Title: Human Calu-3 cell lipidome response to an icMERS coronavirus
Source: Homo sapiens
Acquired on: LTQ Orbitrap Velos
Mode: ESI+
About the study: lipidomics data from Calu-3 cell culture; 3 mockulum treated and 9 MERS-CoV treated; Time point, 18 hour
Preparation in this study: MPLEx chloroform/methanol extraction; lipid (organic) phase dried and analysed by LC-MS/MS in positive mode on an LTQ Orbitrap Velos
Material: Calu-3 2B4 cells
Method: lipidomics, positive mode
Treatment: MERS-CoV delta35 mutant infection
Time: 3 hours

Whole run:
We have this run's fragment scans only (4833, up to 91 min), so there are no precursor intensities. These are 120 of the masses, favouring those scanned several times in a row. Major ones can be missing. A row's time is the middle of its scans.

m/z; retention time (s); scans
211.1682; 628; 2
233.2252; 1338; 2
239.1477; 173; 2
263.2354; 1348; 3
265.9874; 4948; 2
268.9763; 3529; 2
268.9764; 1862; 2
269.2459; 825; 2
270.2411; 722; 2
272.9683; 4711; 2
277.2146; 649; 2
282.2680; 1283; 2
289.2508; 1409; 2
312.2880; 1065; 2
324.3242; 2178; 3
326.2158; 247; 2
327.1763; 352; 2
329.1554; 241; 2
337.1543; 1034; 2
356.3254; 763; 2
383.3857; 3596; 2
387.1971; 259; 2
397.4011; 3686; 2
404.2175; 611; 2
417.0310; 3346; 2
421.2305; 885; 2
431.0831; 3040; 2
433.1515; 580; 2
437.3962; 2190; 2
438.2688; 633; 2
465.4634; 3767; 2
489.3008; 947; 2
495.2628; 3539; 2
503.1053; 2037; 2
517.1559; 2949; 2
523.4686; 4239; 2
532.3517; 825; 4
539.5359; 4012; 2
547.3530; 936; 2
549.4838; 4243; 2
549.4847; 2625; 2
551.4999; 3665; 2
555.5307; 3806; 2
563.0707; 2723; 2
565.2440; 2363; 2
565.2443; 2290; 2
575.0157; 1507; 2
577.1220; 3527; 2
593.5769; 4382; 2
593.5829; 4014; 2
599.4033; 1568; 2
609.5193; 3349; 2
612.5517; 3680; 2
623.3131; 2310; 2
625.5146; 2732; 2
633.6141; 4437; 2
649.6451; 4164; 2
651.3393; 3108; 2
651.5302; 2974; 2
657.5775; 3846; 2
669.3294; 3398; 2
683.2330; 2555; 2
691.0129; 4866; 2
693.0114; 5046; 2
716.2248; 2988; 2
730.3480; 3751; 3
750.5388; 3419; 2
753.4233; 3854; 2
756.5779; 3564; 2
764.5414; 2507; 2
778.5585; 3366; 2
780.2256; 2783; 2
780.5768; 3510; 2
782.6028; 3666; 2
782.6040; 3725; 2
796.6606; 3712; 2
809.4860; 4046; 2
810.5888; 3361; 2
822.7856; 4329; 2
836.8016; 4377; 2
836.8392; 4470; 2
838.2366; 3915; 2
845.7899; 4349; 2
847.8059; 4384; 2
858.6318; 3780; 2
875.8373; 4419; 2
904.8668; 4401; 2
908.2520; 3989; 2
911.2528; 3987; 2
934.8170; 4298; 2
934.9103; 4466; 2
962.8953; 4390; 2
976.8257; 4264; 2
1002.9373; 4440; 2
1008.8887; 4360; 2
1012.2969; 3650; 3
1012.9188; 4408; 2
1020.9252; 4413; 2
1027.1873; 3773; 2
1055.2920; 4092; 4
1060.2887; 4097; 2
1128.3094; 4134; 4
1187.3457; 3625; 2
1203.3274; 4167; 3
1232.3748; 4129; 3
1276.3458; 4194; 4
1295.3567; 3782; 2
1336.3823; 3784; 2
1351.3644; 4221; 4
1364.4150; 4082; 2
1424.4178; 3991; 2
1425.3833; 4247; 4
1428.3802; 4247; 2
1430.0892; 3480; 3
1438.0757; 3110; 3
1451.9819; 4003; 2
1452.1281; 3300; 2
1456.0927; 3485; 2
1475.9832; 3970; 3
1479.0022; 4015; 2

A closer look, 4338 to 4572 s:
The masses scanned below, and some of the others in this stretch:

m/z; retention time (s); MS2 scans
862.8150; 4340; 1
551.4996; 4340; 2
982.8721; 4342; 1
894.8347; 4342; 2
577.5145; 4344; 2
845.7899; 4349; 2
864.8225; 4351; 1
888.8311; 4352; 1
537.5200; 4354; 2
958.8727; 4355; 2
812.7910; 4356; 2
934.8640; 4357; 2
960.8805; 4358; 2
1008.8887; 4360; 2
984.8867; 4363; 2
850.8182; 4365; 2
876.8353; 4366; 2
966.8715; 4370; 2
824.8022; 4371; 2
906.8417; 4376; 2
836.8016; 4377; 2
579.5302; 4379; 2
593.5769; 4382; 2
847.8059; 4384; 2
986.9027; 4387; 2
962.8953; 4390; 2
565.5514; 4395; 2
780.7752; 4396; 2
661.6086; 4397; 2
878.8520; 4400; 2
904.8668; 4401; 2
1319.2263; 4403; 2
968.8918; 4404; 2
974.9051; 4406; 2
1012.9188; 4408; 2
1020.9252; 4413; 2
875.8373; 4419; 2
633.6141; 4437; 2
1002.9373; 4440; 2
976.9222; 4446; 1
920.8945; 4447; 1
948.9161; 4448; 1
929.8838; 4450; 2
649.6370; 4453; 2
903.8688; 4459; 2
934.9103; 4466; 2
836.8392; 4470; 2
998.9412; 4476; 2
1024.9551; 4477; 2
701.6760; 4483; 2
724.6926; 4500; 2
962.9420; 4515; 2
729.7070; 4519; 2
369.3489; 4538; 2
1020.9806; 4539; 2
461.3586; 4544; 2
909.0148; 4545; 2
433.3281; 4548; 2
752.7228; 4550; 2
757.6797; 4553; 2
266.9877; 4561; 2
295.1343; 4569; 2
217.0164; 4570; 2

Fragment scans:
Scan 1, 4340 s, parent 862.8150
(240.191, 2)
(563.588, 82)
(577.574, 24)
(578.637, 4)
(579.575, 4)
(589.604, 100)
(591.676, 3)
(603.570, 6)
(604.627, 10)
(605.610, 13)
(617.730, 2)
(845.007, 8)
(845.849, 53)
Best ion formula, uncertain: C55H108NO5+. This scan alone may not settle the call.

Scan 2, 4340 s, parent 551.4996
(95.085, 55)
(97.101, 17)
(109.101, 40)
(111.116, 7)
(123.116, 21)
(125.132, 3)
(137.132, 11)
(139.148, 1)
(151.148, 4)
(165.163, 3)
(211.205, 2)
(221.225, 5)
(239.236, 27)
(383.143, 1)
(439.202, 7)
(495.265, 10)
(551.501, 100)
The ion is C35H67O4+. Confidence 1.00.
Peak formulas, by exact mass:
  95.085 C7H11+
  97.101 C7H13+
  109.101 C8H13+
  111.116 C8H15+
  123.116 C9H15+
  125.132 C9H17+
  137.132 C10H17+
  151.148 C11H19+
  165.163 C12H21+
  221.225 C16H29+
  239.236 C16H31O+
  551.501 precursor

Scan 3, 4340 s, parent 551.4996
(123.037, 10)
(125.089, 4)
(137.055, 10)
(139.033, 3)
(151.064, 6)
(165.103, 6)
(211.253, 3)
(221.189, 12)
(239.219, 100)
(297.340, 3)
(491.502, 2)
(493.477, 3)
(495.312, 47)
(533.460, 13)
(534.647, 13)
The ion is C35H67O4+. This scan alone may not settle the call.

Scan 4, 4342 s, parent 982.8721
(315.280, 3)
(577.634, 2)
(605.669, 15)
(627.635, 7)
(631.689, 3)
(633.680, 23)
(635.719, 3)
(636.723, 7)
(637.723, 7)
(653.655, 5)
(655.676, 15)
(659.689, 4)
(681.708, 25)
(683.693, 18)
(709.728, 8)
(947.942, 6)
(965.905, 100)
Best ion formula, uncertain: C63H116NO6+. Much of the strong signal is not assigned to this ion.

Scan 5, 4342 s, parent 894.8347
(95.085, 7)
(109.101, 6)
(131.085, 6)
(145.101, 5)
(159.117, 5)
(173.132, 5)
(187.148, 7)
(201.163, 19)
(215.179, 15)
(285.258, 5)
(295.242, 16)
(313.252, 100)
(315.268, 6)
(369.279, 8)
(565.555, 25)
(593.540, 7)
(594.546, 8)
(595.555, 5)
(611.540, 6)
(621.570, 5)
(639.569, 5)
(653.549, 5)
Best ion formula, uncertain: C56H110NO6+.

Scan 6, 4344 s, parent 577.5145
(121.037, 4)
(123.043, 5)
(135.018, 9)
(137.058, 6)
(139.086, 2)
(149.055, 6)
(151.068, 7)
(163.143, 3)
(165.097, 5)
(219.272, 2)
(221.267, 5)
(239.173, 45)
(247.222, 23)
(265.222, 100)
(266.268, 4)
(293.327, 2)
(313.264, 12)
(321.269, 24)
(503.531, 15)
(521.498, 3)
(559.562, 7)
Best ion formula, uncertain: C37H69O4+. This scan alone may not settle the call.

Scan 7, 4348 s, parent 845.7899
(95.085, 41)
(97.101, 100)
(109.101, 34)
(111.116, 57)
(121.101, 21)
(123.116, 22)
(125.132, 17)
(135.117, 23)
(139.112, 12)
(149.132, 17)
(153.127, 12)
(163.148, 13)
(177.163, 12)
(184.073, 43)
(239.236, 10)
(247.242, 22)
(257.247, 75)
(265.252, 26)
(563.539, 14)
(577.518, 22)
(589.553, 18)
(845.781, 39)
Small ions: 163.148 C12H19+, 153.127 C10H17O+, 149.132 C11H17+, 139.112 C9H15O+, 135.117 C10H15+, 125.132 C9H17+, 123.116 C9H15+, 121.101 C9H13+, 111.116 C8H15+, 109.101 C8H13+, 97.101 C7H13+, 95.085 C7H11+.

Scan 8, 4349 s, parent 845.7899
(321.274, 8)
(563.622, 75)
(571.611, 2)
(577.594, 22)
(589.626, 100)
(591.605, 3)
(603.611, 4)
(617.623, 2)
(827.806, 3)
Likely formula C55H104O5 ([M+H]+, ion C55H105O5+). This scan alone may not settle the call. Confidence 0.82.
Peak formulas, by exact mass:
  589.626 C41H81O+

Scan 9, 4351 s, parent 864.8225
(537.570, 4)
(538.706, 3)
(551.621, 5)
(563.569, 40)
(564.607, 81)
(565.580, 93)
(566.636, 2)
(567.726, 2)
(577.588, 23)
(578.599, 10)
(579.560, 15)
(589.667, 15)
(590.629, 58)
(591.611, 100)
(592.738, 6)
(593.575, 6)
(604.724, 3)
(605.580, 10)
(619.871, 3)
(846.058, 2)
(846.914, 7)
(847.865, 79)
Best ion formula, uncertain: C55H108NO5+. What was isolated is the M+2 isotope of that ion.

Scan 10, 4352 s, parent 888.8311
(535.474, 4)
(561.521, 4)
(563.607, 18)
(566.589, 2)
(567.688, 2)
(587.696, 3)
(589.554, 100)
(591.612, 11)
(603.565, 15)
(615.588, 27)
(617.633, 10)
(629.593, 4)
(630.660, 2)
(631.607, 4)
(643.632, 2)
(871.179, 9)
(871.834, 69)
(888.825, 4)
Best ion formula, uncertain: C57H110NO5+. Confidence 0.74.
Candidates for C57H109NO5 [M+H]+, with the chance of each:
  CCCCCCCCCCCCCCCCCCCCCCC=CC(O)C(CO)NC(=O)CCCCCCCC=CCCCCOC(=O)CCCCCCCCCCCCCCC (6%)
  CCCCCCCCCCCCCCCCCCCCC=CC(O)C(CO)NC(=O)CCCCCC=CCCCCCCCCOC(=O)CCCCCCCCCCCCCCC (4%)
  CCCCCCCCCCCCCCCCCCCCCCCC=CC(O)C(CO)NC(=O)CCCCCCC=CCCCCOC(=O)CCCCCCCCCCCCCCC (4%)
  CCCCCCCCCCCCCCCCCCCCCC=CC(O)C(CO)NC(=O)CCCCCCCC=CCCCCCOC(=O)CCCCCCCCCCCCCCC (4%)
  CCCCCCCCCCCCCCCCCCC=CC(O)C(CO)NC(=O)CCCCCCCCCC=CCCCCCCOC(=O)CCCCCCCCCCCCCCC (4%)
  not listed (78%)
Peak formulas, by exact mass:
  561.521 C37H69O3+
  589.554 C39H73O3+
  615.588 C38H79O5+
  871.834 C57H109NO4+•

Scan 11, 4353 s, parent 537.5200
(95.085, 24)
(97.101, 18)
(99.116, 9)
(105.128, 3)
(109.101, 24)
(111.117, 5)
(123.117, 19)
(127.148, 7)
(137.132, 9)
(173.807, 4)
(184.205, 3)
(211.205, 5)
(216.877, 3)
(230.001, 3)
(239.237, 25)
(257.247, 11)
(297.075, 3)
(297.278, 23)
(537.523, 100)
Formula candidates: C35H69O3+ 0.88. Top candidate: [M+H]+ of C35H68O3. Assuming C35H69O3+: peaks explained: 297.278 C19H37O2+, 257.247 C16H33O2+, 239.237 C16H31O+, 211.205 C14H27O+, 137.132 C10H17+, 127.148 C9H19+, 123.117 C9H15+, 111.117 C8H15+, 109.101 C8H13+, 99.116 C7H15+, 97.101 C7H13+, 95.085 C7H11+.

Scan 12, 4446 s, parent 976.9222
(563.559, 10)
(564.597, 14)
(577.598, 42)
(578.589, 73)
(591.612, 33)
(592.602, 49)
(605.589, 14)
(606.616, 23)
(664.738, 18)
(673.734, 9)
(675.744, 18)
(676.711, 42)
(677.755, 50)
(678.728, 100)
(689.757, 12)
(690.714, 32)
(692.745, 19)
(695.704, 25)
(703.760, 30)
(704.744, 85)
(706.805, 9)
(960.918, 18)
Best ion formula, uncertain: C62H122NO6+.

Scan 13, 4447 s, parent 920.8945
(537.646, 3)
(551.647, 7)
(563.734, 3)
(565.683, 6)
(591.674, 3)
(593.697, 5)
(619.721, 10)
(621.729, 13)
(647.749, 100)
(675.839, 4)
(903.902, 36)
Best ion formula, uncertain: C59H118NO5+. This scan alone may not settle the call.

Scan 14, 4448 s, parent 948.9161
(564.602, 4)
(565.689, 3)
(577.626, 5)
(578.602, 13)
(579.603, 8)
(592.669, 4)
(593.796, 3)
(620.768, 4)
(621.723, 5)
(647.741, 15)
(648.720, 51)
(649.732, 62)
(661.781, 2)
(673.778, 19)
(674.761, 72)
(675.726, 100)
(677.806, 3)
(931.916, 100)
Best ion formula, uncertain: C61H120NO5+. What was isolated is the M+2 isotope of that ion.

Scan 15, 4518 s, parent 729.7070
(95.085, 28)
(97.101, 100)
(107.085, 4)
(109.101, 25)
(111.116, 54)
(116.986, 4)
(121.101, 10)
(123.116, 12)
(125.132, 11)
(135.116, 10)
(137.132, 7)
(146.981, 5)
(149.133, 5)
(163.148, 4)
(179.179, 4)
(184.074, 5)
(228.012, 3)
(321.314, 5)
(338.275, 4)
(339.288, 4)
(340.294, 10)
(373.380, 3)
Best ion formula, uncertain: C49H93O3+. This scan alone may not settle the call. Confidence 0.74.
Peak formulas, by exact mass:
  95.085 C7H11+
  97.101 C7H13+
  107.085 C8H11+
  109.101 C8H13+
  111.116 C8H15+
  121.101 C9H13+
  123.116 C9H15+
  125.132 C9H17+
  135.116 C10H15+
  137.132 C10H17+
  149.133 C11H17+
  163.148 C12H19+
  321.314 C22H41O+
  339.288 C21H39O3+

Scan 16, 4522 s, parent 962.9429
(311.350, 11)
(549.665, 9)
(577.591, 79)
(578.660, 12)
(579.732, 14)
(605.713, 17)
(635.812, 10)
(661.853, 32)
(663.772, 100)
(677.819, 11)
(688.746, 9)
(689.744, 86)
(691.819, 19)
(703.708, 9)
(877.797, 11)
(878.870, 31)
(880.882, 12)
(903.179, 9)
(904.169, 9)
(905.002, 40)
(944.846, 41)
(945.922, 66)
Best ion formula, uncertain: C62H124NO5+. This scan alone may not settle the call.

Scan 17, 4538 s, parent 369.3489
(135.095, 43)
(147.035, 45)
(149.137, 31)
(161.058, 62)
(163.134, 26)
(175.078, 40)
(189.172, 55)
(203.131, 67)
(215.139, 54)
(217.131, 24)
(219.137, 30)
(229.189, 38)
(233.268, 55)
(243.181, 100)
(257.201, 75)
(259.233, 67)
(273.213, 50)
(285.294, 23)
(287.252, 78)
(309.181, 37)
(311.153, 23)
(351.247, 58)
The ion is C27H45+. This scan alone may not settle the call. Much of the strong signal is not assigned to this ion.

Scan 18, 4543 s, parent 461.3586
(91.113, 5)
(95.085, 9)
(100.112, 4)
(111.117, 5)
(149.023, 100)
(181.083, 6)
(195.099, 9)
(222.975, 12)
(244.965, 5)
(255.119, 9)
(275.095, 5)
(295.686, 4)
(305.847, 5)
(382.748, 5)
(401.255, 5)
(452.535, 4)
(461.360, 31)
Best ion formula, uncertain: C29H49O4+. This scan alone may not settle the call. Confidence 0.78.
Candidates for C29H48O4 [M+H]+, with the chance of each:
  1-O-decyl 2-O-undecyl benzene-1,2-dicarboxylate, CCCCCCCCCCCOC(=O)c1ccccc1C(=O)OCCCCCCCCCC (19%)
  1-O-decyl 2-O-(9-methyldecyl) benzene-1,2-dicarboxylate, CCCCCCCCCCOC(=O)c1ccccc1C(=O)OCCCCCCCCC(C)C (4%)
  1-O-hexadecyl 2-O-(3-methylbutyl) benzene-1,2-dicarboxylate, CCCCCCCCCCCCCCCCOC(=O)c1ccccc1C(=O)OCCC(C)C (3%)
  2-O-(8-methylnonyl) 1-O-undecyl benzene-1,2-dicarboxylate, CCCCCCCCCCCOC(=O)c1ccccc1C(=O)OCCCCCCCC(C)C (3%)
  2-O-hexan-3-yl 1-O-pentadecyl benzene-1,2-dicarboxylate, CCCCCCCCCCCCCCCOC(=O)c1ccccc1C(=O)OC(CC)CCC (3%)
  not listed (68%)
Peak formulas, by exact mass:
  95.085 C7H11+
  111.117 C8H15+
  149.023 C8H5O3+
  461.360 precursor

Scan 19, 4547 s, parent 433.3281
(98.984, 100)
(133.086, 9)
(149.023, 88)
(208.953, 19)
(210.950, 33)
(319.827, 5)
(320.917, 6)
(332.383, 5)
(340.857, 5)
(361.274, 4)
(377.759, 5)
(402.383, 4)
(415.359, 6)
Best ion formula, uncertain: C27H45O4+.

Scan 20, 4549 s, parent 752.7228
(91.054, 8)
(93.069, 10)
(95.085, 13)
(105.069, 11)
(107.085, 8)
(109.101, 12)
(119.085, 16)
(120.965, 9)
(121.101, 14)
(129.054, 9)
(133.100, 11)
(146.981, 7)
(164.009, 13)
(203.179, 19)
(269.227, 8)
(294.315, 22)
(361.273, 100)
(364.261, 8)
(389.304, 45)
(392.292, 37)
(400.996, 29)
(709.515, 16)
Best ion formula, uncertain: C51H94NO2+. This scan alone may not settle the call.

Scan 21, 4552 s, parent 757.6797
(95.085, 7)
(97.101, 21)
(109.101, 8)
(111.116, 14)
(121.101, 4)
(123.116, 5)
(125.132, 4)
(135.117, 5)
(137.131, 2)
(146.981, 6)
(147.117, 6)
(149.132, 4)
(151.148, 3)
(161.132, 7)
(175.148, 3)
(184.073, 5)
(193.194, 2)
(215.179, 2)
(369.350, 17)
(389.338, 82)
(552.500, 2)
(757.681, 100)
Likely the lipid CE 24:1 (C51H90O2, [M+Na]+). Confidence 0.72.
Peak formulas, by exact mass:
  95.085 C7H11+
  97.101 C7H13+
  109.101 C8H13+
  111.116 C8H15+
  121.101 C9H13+
  123.116 C9H15+
  125.132 C9H17+
  135.117 C10H15+
  147.117 C11H15+
  149.132 C11H17+
  161.132 C12H17+
  175.148 C13H19+
  369.350 C27H45+
  389.338 C24H46NaO2+
  757.681 precursor

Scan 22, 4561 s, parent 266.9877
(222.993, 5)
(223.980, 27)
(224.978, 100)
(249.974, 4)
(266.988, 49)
Likely inorganic or metal-containing ion. Confidence 0.80.

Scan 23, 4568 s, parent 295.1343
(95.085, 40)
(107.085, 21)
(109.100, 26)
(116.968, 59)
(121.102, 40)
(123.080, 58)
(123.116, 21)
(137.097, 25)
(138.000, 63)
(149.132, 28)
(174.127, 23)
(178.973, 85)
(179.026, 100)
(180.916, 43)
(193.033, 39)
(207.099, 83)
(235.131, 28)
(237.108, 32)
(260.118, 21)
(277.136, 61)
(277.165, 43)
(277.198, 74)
Small ions: 149.132 C11H17+, 123.116 C9H15+, 123.080 C8H11O+, 109.100 C8H13+, 107.085 C8H11+, 95.085 C7H11+.

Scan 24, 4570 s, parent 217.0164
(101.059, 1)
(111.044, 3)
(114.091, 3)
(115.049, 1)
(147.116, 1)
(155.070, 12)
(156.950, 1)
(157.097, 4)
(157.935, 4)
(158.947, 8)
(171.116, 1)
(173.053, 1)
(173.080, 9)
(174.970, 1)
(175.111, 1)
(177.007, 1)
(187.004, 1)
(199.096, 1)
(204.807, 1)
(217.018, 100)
Small ions: 111.044 C6H7O2+.

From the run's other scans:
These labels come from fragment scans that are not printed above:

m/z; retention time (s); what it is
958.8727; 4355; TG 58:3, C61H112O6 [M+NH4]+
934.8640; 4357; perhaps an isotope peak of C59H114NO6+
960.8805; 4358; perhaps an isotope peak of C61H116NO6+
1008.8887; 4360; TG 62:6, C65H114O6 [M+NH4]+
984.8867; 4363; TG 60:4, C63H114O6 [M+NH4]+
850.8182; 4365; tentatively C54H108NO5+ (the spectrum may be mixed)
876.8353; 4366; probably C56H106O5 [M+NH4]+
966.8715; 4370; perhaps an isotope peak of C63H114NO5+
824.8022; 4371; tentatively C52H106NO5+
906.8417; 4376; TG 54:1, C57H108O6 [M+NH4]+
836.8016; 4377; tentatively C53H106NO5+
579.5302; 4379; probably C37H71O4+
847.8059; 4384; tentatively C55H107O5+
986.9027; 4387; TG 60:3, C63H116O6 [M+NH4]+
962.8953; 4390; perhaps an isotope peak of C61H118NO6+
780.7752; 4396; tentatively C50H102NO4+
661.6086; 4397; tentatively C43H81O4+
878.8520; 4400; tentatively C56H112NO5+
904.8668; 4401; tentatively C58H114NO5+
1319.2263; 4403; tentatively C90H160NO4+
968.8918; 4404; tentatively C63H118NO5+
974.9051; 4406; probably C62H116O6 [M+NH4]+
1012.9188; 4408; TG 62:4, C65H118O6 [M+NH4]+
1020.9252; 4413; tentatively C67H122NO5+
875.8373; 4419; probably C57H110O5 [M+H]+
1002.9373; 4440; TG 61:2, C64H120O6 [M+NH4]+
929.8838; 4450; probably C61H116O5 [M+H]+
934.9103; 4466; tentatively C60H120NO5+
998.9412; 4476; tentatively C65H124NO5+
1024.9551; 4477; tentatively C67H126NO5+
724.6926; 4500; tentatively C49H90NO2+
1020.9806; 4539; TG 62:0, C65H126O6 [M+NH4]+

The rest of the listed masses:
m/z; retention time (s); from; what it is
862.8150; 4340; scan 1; tentatively C55H108NO5+
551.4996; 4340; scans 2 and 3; C35H67O4+
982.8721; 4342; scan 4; tentatively C63H116NO6+ (the spectrum may be mixed)
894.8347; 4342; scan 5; perhaps an isotope peak of C56H110NO6+
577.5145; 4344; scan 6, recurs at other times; tentatively C37H69O4+ (perhaps background, or a peak's tail)
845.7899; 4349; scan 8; probably C55H104O5 [M+H]+
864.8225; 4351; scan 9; perhaps an isotope peak of C55H108NO5+
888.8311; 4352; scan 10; tentatively C57H110NO5+
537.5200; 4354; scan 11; no label
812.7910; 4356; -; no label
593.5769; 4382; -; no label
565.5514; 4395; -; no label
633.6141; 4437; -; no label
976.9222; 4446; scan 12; tentatively C62H122NO6+
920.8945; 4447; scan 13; tentatively C59H118NO5+
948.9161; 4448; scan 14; perhaps an isotope peak of C61H120NO5+
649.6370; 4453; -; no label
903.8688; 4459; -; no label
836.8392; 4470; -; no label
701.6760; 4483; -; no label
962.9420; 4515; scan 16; tentatively C62H124NO5+
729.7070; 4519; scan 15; tentatively C49H93O3+
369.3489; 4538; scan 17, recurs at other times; probably C27H45+ (the spectrum may be mixed) (perhaps background, or a peak's tail)
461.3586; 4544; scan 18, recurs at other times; tentatively C29H49O4+ (perhaps background, or a peak's tail)
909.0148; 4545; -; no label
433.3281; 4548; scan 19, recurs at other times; tentatively C27H45O4+ (perhaps background, or a peak's tail)
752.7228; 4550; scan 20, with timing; probably [M+NH4]+ of the molecule that gives 757.6797 (likely CE 24:1)
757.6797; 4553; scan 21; likely CE 24:1, C51H90O2 [M+Na]+
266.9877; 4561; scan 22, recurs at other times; probably an inorganic or metal-containing ion (perhaps background, or a peak's tail)
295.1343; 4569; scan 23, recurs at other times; no label (perhaps background, or a peak's tail)
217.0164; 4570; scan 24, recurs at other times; no label (perhaps background, or a peak's tail)

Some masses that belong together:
- At 4553 s, 2 masses probably come from one molecule, likely CE 24:1 (C51H90O2): 757.6797 [M+Na]+ and 752.7228 [M+NH4]+.